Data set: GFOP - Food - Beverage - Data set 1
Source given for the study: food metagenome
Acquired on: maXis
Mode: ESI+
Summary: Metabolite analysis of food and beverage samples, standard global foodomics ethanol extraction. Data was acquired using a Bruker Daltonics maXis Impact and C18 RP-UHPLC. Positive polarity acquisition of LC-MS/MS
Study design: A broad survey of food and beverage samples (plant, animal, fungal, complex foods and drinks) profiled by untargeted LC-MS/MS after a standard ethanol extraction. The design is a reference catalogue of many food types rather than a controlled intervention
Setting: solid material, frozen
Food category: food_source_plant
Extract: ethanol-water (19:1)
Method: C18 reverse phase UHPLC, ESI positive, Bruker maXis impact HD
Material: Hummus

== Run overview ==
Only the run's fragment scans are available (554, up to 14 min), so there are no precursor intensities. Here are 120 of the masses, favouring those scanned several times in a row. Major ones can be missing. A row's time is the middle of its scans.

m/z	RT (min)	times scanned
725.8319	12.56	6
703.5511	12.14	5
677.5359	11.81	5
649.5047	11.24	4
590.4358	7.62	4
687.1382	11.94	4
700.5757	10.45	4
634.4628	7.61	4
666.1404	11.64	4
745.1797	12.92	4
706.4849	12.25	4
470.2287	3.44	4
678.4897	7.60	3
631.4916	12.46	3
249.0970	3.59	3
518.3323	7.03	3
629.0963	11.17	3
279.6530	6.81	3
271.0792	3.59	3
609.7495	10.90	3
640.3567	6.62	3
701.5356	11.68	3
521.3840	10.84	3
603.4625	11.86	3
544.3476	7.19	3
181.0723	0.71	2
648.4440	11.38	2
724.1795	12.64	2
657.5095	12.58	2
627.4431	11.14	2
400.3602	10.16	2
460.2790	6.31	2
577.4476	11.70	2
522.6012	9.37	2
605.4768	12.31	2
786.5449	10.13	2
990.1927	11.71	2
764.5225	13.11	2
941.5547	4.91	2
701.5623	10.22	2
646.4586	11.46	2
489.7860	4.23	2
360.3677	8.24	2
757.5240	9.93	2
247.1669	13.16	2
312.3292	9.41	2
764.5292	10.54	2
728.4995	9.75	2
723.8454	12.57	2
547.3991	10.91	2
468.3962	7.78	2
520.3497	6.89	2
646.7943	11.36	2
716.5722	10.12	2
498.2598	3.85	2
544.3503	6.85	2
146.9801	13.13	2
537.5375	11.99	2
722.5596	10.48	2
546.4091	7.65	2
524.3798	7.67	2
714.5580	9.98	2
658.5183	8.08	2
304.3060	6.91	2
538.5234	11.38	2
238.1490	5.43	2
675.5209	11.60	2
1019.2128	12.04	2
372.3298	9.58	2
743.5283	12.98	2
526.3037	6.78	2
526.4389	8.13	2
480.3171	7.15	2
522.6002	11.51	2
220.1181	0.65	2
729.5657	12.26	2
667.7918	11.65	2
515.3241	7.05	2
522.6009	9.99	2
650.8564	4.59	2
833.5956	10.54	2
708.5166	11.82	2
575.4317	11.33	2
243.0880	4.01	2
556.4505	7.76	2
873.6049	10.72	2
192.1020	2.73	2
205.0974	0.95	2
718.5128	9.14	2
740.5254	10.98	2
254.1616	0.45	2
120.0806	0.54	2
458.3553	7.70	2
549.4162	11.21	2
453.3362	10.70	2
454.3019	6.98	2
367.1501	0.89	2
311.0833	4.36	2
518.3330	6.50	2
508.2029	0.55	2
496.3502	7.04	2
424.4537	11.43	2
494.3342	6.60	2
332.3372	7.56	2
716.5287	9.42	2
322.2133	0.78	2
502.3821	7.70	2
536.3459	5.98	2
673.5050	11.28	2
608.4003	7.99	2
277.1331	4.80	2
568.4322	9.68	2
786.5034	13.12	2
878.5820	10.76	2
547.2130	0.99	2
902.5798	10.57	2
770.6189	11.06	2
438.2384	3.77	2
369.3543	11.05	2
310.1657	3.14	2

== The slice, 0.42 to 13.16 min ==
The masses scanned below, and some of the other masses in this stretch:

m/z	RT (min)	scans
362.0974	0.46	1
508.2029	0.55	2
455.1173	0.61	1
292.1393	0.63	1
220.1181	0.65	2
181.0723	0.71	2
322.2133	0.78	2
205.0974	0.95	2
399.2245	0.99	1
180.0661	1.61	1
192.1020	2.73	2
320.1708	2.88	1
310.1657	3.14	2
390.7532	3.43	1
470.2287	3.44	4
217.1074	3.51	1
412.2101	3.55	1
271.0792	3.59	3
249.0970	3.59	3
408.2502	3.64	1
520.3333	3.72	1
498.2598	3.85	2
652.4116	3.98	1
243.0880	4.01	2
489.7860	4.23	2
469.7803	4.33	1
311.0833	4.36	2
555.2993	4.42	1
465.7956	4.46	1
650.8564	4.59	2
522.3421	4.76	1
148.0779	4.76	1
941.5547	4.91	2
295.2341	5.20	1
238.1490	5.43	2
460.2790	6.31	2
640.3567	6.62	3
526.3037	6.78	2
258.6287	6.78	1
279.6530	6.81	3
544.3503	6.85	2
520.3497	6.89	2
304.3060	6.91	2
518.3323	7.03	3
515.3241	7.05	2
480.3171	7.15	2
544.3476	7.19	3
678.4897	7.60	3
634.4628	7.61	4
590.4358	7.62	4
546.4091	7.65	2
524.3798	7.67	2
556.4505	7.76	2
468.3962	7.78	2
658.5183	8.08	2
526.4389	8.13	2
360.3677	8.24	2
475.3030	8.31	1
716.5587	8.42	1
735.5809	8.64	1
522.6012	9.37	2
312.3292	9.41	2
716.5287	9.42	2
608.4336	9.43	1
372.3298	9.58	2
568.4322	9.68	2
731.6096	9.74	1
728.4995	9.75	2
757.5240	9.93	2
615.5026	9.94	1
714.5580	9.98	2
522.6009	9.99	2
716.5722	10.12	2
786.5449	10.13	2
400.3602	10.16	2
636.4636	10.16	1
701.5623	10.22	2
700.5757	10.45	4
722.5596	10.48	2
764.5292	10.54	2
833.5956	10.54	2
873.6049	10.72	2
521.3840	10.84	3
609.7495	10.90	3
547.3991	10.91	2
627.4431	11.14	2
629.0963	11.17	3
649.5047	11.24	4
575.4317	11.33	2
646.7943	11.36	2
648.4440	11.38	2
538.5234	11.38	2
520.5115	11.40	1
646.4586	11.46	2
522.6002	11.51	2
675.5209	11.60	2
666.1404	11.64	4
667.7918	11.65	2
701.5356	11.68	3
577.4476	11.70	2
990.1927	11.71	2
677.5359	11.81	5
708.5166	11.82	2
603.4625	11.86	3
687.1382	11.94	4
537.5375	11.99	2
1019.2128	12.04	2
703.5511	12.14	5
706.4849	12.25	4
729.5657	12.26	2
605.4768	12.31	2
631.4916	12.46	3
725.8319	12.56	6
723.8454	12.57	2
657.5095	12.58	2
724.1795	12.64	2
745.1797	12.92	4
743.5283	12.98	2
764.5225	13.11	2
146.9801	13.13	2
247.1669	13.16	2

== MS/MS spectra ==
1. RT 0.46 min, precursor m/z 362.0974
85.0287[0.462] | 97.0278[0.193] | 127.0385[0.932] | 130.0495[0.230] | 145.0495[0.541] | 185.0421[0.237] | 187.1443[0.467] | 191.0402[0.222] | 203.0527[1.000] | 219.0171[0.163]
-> Small ions: 130.0495 C5H8NO3+, 85.0287 C4H5O2+.

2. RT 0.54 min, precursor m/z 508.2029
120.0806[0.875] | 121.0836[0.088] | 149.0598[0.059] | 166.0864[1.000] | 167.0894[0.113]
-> Ion formula probably C21H34NO13+. This ion alone may not settle the call. (p = 0.69)

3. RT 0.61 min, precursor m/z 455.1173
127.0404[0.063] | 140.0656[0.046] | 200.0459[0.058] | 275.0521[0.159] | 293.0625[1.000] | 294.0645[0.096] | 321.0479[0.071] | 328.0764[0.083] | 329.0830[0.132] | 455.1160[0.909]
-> Fragment formulas: 329.0830 C12H18NaO9+, 293.0625 C12H14NaO7+, 275.0521 C12H12NaO6+. Ion C18H24NaO12+, likely [M+Na]+ of C18H24O12; structure open. (p = 0.95).
Candidates for C18H24O12 [M+Na]+, with the chance of each: Griselinoside, COC(=O)C1=COC(OC2OC(CO)C(O)C(O)C2O)C2C(C(=O)OC)CC(=O)C12 0.24; Asperulosidic acid, CC(=O)OCC1=CC(O)C2C(C(=O)O)=COC(OC3OC(CO)C(O)C(O)C3O)C12 0.08; something else 0.68

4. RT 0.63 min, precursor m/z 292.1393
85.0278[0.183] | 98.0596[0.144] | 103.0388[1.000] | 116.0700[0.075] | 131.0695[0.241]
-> Peaks explained: 131.0695 C6H11O3+, 103.0388 C4H7O3+, 98.0596 C5H8NO+, 85.0278 C4H5O2+. Precursor ion composition C12H22NO7+; no structure assigned.

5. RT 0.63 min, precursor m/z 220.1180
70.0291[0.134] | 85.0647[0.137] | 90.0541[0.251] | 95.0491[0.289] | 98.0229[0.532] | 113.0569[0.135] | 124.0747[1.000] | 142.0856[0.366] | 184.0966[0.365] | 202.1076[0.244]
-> Precursor loses H2O to 202.1076, 2 H2O to 184.0966. Assigned ions: 184.0966 C9H14NO3+, 142.0856 C7H12NO2+, 98.0229 C4H4NO2+. pantothenic acid, CC(C)(CO)C(O)C(=O)NCCC(=O)O; C9H17NO5, [M+H]+. No standard was run. (p = 0.95). Likely class: Organooxygen compounds.
Candidates for C9H17NO5 [M+H]+, with the chance of each: pantothenic acid, CC(C)(CO)C(O)C(=O)NCCC(=O)O 0.95; something else 0.05

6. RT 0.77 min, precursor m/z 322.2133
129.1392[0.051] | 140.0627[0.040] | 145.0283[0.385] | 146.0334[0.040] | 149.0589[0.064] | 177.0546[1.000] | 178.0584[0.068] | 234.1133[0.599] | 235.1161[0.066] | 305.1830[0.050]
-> Peaks explained: 234.1133 C13H16NO3+, 177.0546 C10H9O3+. Ion C17H28N3O3+, likely [M+H]+ of C17H27N3O3; structure open. (p = 0.97). Likely class: Phenols.
Candidates for C17H27N3O3 [M+H]+, with the chance of each: COc1cc(C=CC(=O)NCCCNCCCCN)ccc1O (in silico) 0.18; COc1cc(C=CC(=O)NCCCCNCCCN)ccc1O 0.15; something else 0.67

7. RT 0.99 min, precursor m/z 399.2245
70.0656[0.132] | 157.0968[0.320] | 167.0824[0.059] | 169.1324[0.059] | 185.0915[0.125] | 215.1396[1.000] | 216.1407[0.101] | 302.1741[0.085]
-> Fragments: 215.1396 C10H19N2O3+, 157.0968 C7H13N2O2+. Ion C18H31N4O6+, likely [M+H]+ of C18H30N4O6; structure open. (p = 0.94). Likely class: Polypeptides.
Candidates for C18H30N4O6 [M+H]+, with the chance of each: CC(C)C(NC(=O)C1CCCN1C(=O)C1CCCN1C(=O)C(N)CO)C(=O)O (in silico) 0.09; CC(C)C(NC(=O)C1CCCN1C(=O)C(CO)NC(=O)C1CCCN1)C(=O)O (in silico) 0.08; something else 0.83

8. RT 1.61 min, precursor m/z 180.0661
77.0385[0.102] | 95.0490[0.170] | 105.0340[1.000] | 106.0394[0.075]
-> Peaks explained: 105.0340 C7H5O+, 95.0490 C6H7O+, 77.0385 C6H5+. Ion formula C9H10NO3+; adduct and structure open. (p = 1.00) Likely class: Benzene and substituted derivatives.

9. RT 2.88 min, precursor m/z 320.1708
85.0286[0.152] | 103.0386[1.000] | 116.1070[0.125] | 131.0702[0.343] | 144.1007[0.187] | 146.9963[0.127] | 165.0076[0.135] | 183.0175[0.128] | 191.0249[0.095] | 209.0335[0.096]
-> Ion C14H26NO7+, likely [M+H]+ of C14H25NO7; structure open. A better scan would help confirm this. (p = 0.72)

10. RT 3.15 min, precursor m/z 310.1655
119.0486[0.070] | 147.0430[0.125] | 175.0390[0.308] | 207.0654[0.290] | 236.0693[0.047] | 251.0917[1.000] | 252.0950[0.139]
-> Precursor loses C3H9N to 251.0917. Ion formula probably C16H24NO5+. (p = 0.86) Likely class: Cinnamic acids and derivatives. A better scan would help confirm this.

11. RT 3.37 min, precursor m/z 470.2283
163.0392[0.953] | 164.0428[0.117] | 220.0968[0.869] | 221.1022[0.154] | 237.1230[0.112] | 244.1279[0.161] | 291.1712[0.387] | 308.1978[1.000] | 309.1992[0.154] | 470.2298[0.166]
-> Fragments: 308.1978 C16H26N3O3+, 220.0968 C12H14NO3+, 163.0392 C9H7O3+. Tentatively NCCCN(CCCCNC(=O)C=Cc1ccc(O)c(O)c1)C(=O)C=Cc1ccc(O)c(O)c1 or a related isomer (C25H31N3O6, [M+H]+). (p = 0.52)

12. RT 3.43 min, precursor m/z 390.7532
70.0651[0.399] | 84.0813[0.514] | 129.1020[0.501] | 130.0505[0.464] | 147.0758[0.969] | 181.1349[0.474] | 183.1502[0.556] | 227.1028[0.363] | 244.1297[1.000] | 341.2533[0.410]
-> Small ions: 147.0758 C5H11N2O3+, 130.0505 C5H8NO3+, 84.0813 C5H10N+, 70.0651 C4H8N+.

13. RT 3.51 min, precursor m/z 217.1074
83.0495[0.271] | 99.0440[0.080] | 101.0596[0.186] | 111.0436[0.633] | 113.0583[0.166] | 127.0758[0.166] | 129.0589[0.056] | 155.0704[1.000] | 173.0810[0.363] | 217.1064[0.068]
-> Assigned ions: 155.0704 C8H11O3+, 111.0436 C6H7O2+. Tentatively Lactone G (AA-DEG), O=C1CCCCC(=O)OCCOCCO1 (C10H16O5, [M+H]+). (p = 0.61).
Candidates for C10H16O5 [M+H]+, with the chance of each: Lactone G (AA-DEG), O=C1CCCCC(=O)OCCOCCO1 0.61; something else 0.39

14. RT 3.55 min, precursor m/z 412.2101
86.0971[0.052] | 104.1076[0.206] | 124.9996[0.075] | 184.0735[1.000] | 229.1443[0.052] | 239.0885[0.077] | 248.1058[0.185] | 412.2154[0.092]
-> Fragments: 248.1058 C10H19NO4P+, 229.1443 C12H21O4+, 184.0735 C5H15NO4P+, 124.9996 C2H6O4P+, 104.1076 C5H14NO+, 86.0971 C5H12N+. Tentatively the lipid LPC 9:1;O (C17H34NO8P, [M+H]+). (p = 0.51)

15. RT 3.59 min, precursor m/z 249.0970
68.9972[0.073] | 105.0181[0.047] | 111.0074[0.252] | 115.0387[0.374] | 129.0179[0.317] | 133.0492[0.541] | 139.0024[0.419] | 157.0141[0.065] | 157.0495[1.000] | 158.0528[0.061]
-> Fragments: 157.0495 C7H9O4+, 133.0492 C5H9O4+, 115.0387 C5H7O3+. Ion C10H17O7+, likely [M+H]+ of C10H16O7; structure open. (p = 1.00). Likely class: Carboxylic acids and derivatives.
Candidates for C10H16O7 [M+H]+, with the chance of each: 5-ethoxy-3-ethoxycarbonyl-3-hydroxy-5-oxopentanoic acid, CCOC(=O)CC(O)(CC(=O)O)C(=O)OCC 0.18; CCOC(=O)CC(O)(CC(=O)OCC)C(=O)O 0.12; 2-ethoxy-2-(2-ethoxy-2-oxoethyl)butanedioic acid, CCOC(=O)CC(CC(=O)O)(OCC)C(=O)O 0.03; something else 0.67

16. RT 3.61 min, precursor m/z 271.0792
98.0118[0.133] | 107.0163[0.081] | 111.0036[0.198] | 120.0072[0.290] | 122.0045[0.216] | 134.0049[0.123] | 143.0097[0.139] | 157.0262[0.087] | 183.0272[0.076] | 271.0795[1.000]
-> Appears at about the same time as scan 15, and the two masses fit one molecule, C10H16O7, as [M+H]+ there and [M+Na]+ here. That would make the ion C10H16NaO7+.

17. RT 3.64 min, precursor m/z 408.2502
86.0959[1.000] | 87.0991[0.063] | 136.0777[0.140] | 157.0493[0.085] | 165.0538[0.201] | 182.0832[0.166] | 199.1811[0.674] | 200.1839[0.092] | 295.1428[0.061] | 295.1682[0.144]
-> Assigned product ions: 295.1682 C20H23O2+, 295.1428 C18H19N2O2+, 199.1811 C11H23N2O+, 165.0538 C9H9O3+, 157.0493 C7H9O4+, 86.0959 C5H12N+. Tentatively Ile-Ile-Tyr, CCC(C)C(N)C(=O)NC(C(=O)NC(Cc1ccc(O)cc1)C(=O)O)C(C)CC or a related isomer (C21H33N3O5, [M+H]+). (p = 0.53). Likely class: Polypeptides.
Candidates for C21H33N3O5 [M+H]+, with the chance of each: Ile-Ile-Tyr, CCC(C)C(N)C(=O)NC(C(=O)NC(Cc1ccc(O)cc1)C(=O)O)C(C)CC 0.14; Ile-Leu-Tyr, CCC(C)C(N)C(=O)NC(CC(C)C)C(=O)NC(Cc1ccc(O)cc1)C(=O)O 0.08; Leu-Leu-Tyr, CC(C)CC(N)C(=O)NC(CC(C)C)C(=O)NC(Cc1ccc(O)cc1)C(=O)O 0.06; Leu-Ile-Tyr, CCC(C)C(NC(=O)C(N)CC(C)C)C(=O)NC(Cc1ccc(O)cc1)C(=O)O 0.06; something else 0.66

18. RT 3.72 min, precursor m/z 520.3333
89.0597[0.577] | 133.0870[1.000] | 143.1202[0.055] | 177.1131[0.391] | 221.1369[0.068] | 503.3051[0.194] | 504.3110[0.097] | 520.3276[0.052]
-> Precursor loses NH3 to 503.3051. Peaks explained: 177.1131 C8H17O4+, 89.0597 C4H9O2+. undecaethylene glycol, OCCOCCOCCOCCOCCOCCOCCOCCOCCOCCOCCO; C22H46O12, [M+NH4]+. No standard was run. (p = 0.94). Likely class: Organooxygen compounds.
Candidates for C22H46O12 [M+NH4]+, with the chance of each: undecaethylene glycol, OCCOCCOCCOCCOCCOCCOCCOCCOCCOCCOCCO 0.94; something else 0.06

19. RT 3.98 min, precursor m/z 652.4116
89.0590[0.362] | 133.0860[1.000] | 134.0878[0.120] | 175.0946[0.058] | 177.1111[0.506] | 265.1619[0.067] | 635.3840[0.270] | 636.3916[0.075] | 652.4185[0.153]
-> Precursor loses NH3 to 635.3840. Assigned ions: 635.3840 C28H59O15+, 177.1111 C8H17O4+, 133.0860 C6H13O3+, 89.0590 C4H9O2+. [M+NH4]+ of C28H58O15, probably HO-PEG14-OH, OCCOCCOCCOCCOCCOCCOCCOCCOCCOCCOCCOCCOCCOCCO. (p = 0.85). Likely class: Organooxygen compounds.
Candidates for C28H58O15 [M+NH4]+, with the chance of each: HO-PEG14-OH, OCCOCCOCCOCCOCCOCCOCCOCCOCCOCCOCCOCCOCCOCCO 0.85; something else 0.15

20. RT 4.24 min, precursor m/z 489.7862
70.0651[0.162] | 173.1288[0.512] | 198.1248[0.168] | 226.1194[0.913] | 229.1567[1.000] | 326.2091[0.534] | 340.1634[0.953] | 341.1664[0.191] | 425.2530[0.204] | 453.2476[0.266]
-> Small ions: 70.0651 C4H8N+.

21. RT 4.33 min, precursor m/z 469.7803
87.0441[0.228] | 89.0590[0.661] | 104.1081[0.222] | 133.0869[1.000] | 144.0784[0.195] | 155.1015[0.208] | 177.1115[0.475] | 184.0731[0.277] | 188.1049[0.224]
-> Small ions: 89.0590 C4H9O2+, 87.0441 C4H7O2+.

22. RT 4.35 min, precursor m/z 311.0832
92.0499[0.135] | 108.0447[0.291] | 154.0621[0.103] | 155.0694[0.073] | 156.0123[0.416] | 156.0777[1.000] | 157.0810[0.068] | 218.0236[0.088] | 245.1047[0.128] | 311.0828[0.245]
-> Fragments: 218.0236 C6H8N3O4S+, 156.0123 C6H6NO2S+, 108.0447 C6H6NO+, 92.0499 C6H6N+. [M+H]+ of C12H14N4O4S, probably Sulfadimethoxine, COc1cc(NS(=O)(=O)c2ccc(N)cc2)nc(OC)n1. (p = 0.79).
Candidates for C12H14N4O4S [M+H]+, with the chance of each: Sulfadimethoxine, COc1cc(NS(=O)(=O)c2ccc(N)cc2)nc(OC)n1 0.79; sulphamoprine, COc1cc(OC)nc(NS(=O)(=O)c2ccc(N)cc2)n1 0.09; Sulfadoxine, COc1ncnc(NS(=O)(=O)c2ccc(N)cc2)c1OC 0.05; something else 0.07

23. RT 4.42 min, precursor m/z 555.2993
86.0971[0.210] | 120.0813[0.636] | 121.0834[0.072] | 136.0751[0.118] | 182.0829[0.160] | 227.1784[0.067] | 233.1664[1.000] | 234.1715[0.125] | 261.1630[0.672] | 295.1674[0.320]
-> Small ions: 120.0813 C8H10N+, 86.0971 C5H12N+.

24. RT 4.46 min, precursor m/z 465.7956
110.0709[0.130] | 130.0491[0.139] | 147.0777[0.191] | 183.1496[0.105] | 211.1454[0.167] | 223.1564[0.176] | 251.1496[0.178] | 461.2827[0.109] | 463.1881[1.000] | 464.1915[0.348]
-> Small ions: 130.0491 C5H8NO3+, 110.0709 C5H8N3+.

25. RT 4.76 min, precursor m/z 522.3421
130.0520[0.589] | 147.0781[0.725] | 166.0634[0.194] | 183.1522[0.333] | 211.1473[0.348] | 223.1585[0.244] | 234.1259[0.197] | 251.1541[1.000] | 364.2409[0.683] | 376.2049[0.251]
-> Not annotated.

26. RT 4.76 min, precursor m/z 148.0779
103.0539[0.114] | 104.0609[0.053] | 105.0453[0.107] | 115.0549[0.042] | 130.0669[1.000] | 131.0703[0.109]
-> Precursor loses H2O to 130.0669.

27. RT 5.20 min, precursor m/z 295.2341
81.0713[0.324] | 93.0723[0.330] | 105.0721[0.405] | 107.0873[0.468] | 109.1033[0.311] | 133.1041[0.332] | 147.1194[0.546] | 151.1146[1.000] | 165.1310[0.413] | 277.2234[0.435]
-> Precursor loses H2O to 277.2234.

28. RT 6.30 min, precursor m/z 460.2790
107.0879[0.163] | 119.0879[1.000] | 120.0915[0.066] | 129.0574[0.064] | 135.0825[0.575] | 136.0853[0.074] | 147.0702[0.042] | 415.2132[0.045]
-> Ion formula probably C21H44NNaO6P+. This ion alone may not settle the call. Much of the strong signal is not assigned to this ion.

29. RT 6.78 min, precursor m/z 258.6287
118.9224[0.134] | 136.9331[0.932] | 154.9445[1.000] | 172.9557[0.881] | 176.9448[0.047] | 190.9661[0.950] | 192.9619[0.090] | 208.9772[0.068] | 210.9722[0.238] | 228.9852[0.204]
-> Likely inorganic or metal-containing ion. (p = 0.80)

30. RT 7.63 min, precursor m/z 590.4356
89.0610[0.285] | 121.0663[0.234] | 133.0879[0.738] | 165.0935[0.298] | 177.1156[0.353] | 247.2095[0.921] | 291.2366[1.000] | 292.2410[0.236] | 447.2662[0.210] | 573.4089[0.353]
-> Precursor loses NH3 to 573.4089.

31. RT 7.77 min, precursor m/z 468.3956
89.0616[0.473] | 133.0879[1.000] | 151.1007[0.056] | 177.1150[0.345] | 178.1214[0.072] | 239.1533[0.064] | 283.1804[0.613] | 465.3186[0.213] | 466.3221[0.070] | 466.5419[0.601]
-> Ion formula probably C30H50N3O+. This ion alone may not settle the call. (p = 0.60)

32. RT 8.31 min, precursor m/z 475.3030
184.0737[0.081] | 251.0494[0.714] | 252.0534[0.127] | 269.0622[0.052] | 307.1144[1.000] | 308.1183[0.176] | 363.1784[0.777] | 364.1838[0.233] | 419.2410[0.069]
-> Ion formula probably C26H44NaO6+. This ion alone may not settle the call. (p = 0.57)

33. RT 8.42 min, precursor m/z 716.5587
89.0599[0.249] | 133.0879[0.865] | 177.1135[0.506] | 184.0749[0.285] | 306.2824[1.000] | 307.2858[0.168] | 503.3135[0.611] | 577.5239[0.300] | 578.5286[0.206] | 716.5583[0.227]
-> Assigned product ions: 503.3135 C26H48O7P+, 184.0749 C12H10NO+. Ion formula probably C40H79NO7P+.

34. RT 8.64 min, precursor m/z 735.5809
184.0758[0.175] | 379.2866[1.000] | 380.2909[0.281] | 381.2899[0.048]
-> Ion formula C42H80NaO8+; adduct and structure open.

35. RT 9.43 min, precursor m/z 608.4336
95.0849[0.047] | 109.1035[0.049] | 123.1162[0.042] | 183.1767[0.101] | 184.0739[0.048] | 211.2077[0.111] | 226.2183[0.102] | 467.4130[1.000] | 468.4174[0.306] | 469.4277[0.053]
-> Precursor loses C2H8NO4P to 467.4130. Candidate ion formulas, none certain: C38H58NO5+ 0.11.

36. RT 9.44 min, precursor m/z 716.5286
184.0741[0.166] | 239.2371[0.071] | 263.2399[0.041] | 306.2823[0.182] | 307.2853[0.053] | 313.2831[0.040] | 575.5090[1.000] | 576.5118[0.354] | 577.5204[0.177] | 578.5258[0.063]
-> Precursor loses C2H8NO4P to 575.5090. Fragment formulas: 577.5204 C37H69O4+, 239.2371 C16H31O+, 184.0741 C5H15NO4P+. Ion formula C39H75NO8P+; adduct and structure open.

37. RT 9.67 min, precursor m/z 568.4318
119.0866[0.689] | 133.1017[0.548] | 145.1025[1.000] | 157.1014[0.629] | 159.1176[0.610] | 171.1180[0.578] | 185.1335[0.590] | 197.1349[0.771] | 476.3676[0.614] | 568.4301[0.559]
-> Small ions: 159.1176 C12H15+, 157.1014 C12H13+, 133.1017 C10H13+.

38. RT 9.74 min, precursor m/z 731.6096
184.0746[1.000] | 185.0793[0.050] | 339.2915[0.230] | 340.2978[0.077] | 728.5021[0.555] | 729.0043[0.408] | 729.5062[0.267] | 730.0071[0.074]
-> sphingomyelin; SM 36:1;O2; C41H83N2O6P; [M+H]+.

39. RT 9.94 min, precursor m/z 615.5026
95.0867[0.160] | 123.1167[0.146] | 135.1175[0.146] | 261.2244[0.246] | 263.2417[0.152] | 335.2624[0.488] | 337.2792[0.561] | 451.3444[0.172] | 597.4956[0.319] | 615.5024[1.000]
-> Small ions: 135.1175 C10H15+, 123.1167 C9H15+.

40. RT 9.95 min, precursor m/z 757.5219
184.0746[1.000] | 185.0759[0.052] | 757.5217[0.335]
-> Ion formula probably C41H75NO9P+. The selected precursor is its M+1 isotope peak.

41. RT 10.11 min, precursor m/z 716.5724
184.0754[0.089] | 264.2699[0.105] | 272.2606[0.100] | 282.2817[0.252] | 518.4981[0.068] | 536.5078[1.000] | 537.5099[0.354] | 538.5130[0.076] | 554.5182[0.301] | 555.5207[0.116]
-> Precursor loses C6H10O5 to 554.5182, C6H12O6 to 536.5078. Ion formula probably C40H78NO9+. A better scan would help confirm this.

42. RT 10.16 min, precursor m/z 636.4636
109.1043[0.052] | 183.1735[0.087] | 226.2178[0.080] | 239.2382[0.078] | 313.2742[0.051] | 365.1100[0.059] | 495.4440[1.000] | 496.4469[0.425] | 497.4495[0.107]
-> Peaks explained: 313.2742 C19H37O3+, 183.1735 C12H23O+. [M+H]+ of PE 28:0, C33H66NO8P (rule-based lipid annotation).

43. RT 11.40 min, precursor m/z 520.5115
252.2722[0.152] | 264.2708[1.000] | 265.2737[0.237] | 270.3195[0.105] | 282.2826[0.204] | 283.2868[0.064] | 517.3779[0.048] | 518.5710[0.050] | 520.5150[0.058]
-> Ion formula probably C34H66NO2+. This ion alone may not settle the call.

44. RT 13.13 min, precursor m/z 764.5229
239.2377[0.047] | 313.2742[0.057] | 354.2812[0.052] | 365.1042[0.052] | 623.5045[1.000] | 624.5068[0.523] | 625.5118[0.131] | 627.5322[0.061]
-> Fragments: 627.5322 C41H71O4+, 623.5045 C41H67O4+, 313.2742 C19H37O3+, 239.2377 C16H31O+. phosphatidylethanolamine; PE 38:6; C43H74NO8P; [M+H]+.

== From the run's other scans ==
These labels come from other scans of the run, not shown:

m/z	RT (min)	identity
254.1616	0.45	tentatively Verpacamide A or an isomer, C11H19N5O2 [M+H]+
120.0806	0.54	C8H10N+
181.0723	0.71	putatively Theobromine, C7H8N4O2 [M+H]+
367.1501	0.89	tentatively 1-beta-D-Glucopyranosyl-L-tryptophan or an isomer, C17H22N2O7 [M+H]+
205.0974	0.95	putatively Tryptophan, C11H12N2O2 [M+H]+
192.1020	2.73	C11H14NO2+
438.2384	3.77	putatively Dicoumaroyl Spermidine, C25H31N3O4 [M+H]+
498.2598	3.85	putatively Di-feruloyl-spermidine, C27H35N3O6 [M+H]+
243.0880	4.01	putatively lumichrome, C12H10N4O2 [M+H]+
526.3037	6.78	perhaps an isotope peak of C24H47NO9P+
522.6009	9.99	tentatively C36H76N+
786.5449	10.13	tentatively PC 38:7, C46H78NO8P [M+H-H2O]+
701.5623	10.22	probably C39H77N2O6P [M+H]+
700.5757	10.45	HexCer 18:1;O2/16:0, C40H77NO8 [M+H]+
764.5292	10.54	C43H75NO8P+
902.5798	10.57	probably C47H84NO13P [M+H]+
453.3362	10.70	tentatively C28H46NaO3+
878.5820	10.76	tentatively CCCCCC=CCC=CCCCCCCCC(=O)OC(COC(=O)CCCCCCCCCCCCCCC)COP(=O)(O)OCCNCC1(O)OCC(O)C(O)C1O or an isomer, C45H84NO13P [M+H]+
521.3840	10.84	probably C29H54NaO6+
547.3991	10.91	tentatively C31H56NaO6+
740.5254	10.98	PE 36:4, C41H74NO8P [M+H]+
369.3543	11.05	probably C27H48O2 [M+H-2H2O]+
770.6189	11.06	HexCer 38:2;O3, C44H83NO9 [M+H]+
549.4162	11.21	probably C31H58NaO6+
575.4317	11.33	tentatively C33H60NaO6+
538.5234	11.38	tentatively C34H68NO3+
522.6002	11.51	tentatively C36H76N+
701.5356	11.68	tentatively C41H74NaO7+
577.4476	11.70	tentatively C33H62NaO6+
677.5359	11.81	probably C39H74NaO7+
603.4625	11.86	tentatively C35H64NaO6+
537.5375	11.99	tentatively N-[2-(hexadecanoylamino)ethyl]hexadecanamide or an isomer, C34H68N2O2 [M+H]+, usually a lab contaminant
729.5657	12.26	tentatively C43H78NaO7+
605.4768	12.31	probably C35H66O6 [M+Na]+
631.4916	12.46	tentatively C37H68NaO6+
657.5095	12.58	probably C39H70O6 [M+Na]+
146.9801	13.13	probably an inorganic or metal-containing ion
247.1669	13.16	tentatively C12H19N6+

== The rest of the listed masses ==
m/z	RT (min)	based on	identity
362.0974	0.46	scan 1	no label
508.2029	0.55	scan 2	tentatively C21H34NO13+
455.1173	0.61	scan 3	probably C18H24O12 [M+Na]+
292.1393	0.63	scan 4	C12H22NO7+
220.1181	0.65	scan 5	pantothenic acid, C9H17NO5 [M+H]+
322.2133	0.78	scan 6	probably C17H27N3O3 [M+H]+
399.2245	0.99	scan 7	probably C18H30N4O6 [M+H]+
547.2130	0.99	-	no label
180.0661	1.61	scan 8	C9H10NO3+
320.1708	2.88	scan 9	probably C14H25NO7 [M+H]+
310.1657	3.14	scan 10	tentatively C16H24NO5+
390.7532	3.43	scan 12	no label
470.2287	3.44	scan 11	tentatively NCCCN(CCCCNC(=O)C=Cc1ccc(O)c(O)c1)C(=O)C=Cc1ccc(O)c(O)c1 or an isomer, C25H31N3O6 [M+H]+
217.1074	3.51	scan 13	tentatively Lactone G (AA-DEG), C10H16O5 [M+H]+, usually a lab contaminant
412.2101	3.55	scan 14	tentatively LPC 9:1;O, C17H34NO8P [M+H]+
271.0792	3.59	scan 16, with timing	probably [M+Na]+ of the molecule that gives 249.0970 (C10H16O7)
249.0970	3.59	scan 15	probably C10H16O7 [M+H]+
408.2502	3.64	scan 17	tentatively Ile-Ile-Tyr or an isomer, C21H33N3O5 [M+H]+
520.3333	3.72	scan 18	undecaethylene glycol, C22H46O12 [M+NH4]+, usually a lab contaminant
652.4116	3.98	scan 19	likely HO-PEG14-OH, C28H58O15 [M+NH4]+, usually a lab contaminant
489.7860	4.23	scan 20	no label
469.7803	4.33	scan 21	no label
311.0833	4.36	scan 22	likely Sulfadimethoxine, C12H14N4O4S [M+H]+, often an added standard
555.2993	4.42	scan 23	no label
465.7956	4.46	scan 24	no label
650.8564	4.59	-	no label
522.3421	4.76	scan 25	no label
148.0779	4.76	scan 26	no label
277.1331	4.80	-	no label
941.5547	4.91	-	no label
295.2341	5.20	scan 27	no label
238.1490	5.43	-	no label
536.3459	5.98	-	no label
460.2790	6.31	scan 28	tentatively C21H44NNaO6P+ (the spectrum may be mixed)
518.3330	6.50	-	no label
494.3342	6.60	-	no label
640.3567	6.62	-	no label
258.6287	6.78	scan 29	probably an inorganic or metal-containing ion
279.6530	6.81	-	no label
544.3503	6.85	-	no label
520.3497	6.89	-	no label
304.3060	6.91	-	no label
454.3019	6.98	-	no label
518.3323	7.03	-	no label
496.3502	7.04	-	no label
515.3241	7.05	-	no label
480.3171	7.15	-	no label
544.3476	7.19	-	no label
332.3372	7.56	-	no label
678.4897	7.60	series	likely an ethoxylated polymer, in a series 44.026 Da apart in neutral mass
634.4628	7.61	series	likely an ethoxylated polymer, in a series 44.026 Da apart in neutral mass
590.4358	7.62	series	likely an ethoxylated polymer, in a series 44.026 Da apart in neutral mass
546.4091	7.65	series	likely an ethoxylated polymer, in a series 44.026 Da apart in neutral mass
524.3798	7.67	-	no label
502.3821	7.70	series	likely an ethoxylated polymer, in a series 44.026 Da apart in neutral mass
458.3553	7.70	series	likely an ethoxylated polymer, in a series 44.026 Da apart in neutral mass
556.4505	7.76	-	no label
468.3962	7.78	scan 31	tentatively C30H50N3O+
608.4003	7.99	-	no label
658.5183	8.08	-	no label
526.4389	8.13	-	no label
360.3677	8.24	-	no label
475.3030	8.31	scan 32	tentatively C26H44NaO6+
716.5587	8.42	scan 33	tentatively C40H79NO7P+
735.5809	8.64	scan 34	probably C42H80NaO8+
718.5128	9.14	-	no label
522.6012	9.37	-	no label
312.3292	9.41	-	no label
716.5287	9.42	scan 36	probably C39H75NO8P+
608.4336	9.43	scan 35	no label
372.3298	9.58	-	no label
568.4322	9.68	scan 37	no label
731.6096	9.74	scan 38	SM 36:1;O2, C41H83N2O6P [M+H]+
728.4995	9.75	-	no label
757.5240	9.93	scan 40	perhaps an isotope peak of C41H75NO9P+
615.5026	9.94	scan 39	no label
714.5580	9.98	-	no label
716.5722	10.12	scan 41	tentatively C40H78NO9+
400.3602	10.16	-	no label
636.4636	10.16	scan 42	PE 28:0, C33H66NO8P [M+H]+
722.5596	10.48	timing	probably [M+Na]+ of the molecule that gives 700.5757 (HexCer 18:1;O2/16:0)
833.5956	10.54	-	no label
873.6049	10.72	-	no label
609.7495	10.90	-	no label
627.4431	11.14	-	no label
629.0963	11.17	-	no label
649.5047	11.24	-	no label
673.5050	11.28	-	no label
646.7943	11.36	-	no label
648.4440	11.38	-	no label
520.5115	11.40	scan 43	tentatively C34H66NO2+
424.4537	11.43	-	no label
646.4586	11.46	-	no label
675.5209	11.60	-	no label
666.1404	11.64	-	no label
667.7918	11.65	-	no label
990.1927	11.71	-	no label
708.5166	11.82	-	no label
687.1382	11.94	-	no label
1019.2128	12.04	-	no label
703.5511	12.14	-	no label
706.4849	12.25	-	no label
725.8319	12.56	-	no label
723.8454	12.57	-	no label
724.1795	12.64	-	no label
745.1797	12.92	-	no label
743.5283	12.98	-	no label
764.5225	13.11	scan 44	PE 38:6, C43H74NO8P [M+H]+
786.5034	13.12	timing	probably [M+Na]+ of the molecule that gives 764.5225 (PE 38:6)

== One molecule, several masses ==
- At 3.59 min, 2 masses probably come from one molecule, C10H16O7: 249.0970 [M+H]+ and 271.0792 [M+Na]+.
- At 10.45 min, 2 masses probably come from one molecule, HexCer 18:1;O2/16:0 (C40H77NO8): 700.5757 [M+H]+ and 722.5596 [M+Na]+.
- At 13.11 min, 2 masses probably come from one molecule, PE 38:6 (C43H74NO8P): 764.5225 [M+H]+ and 786.5034 [M+Na]+.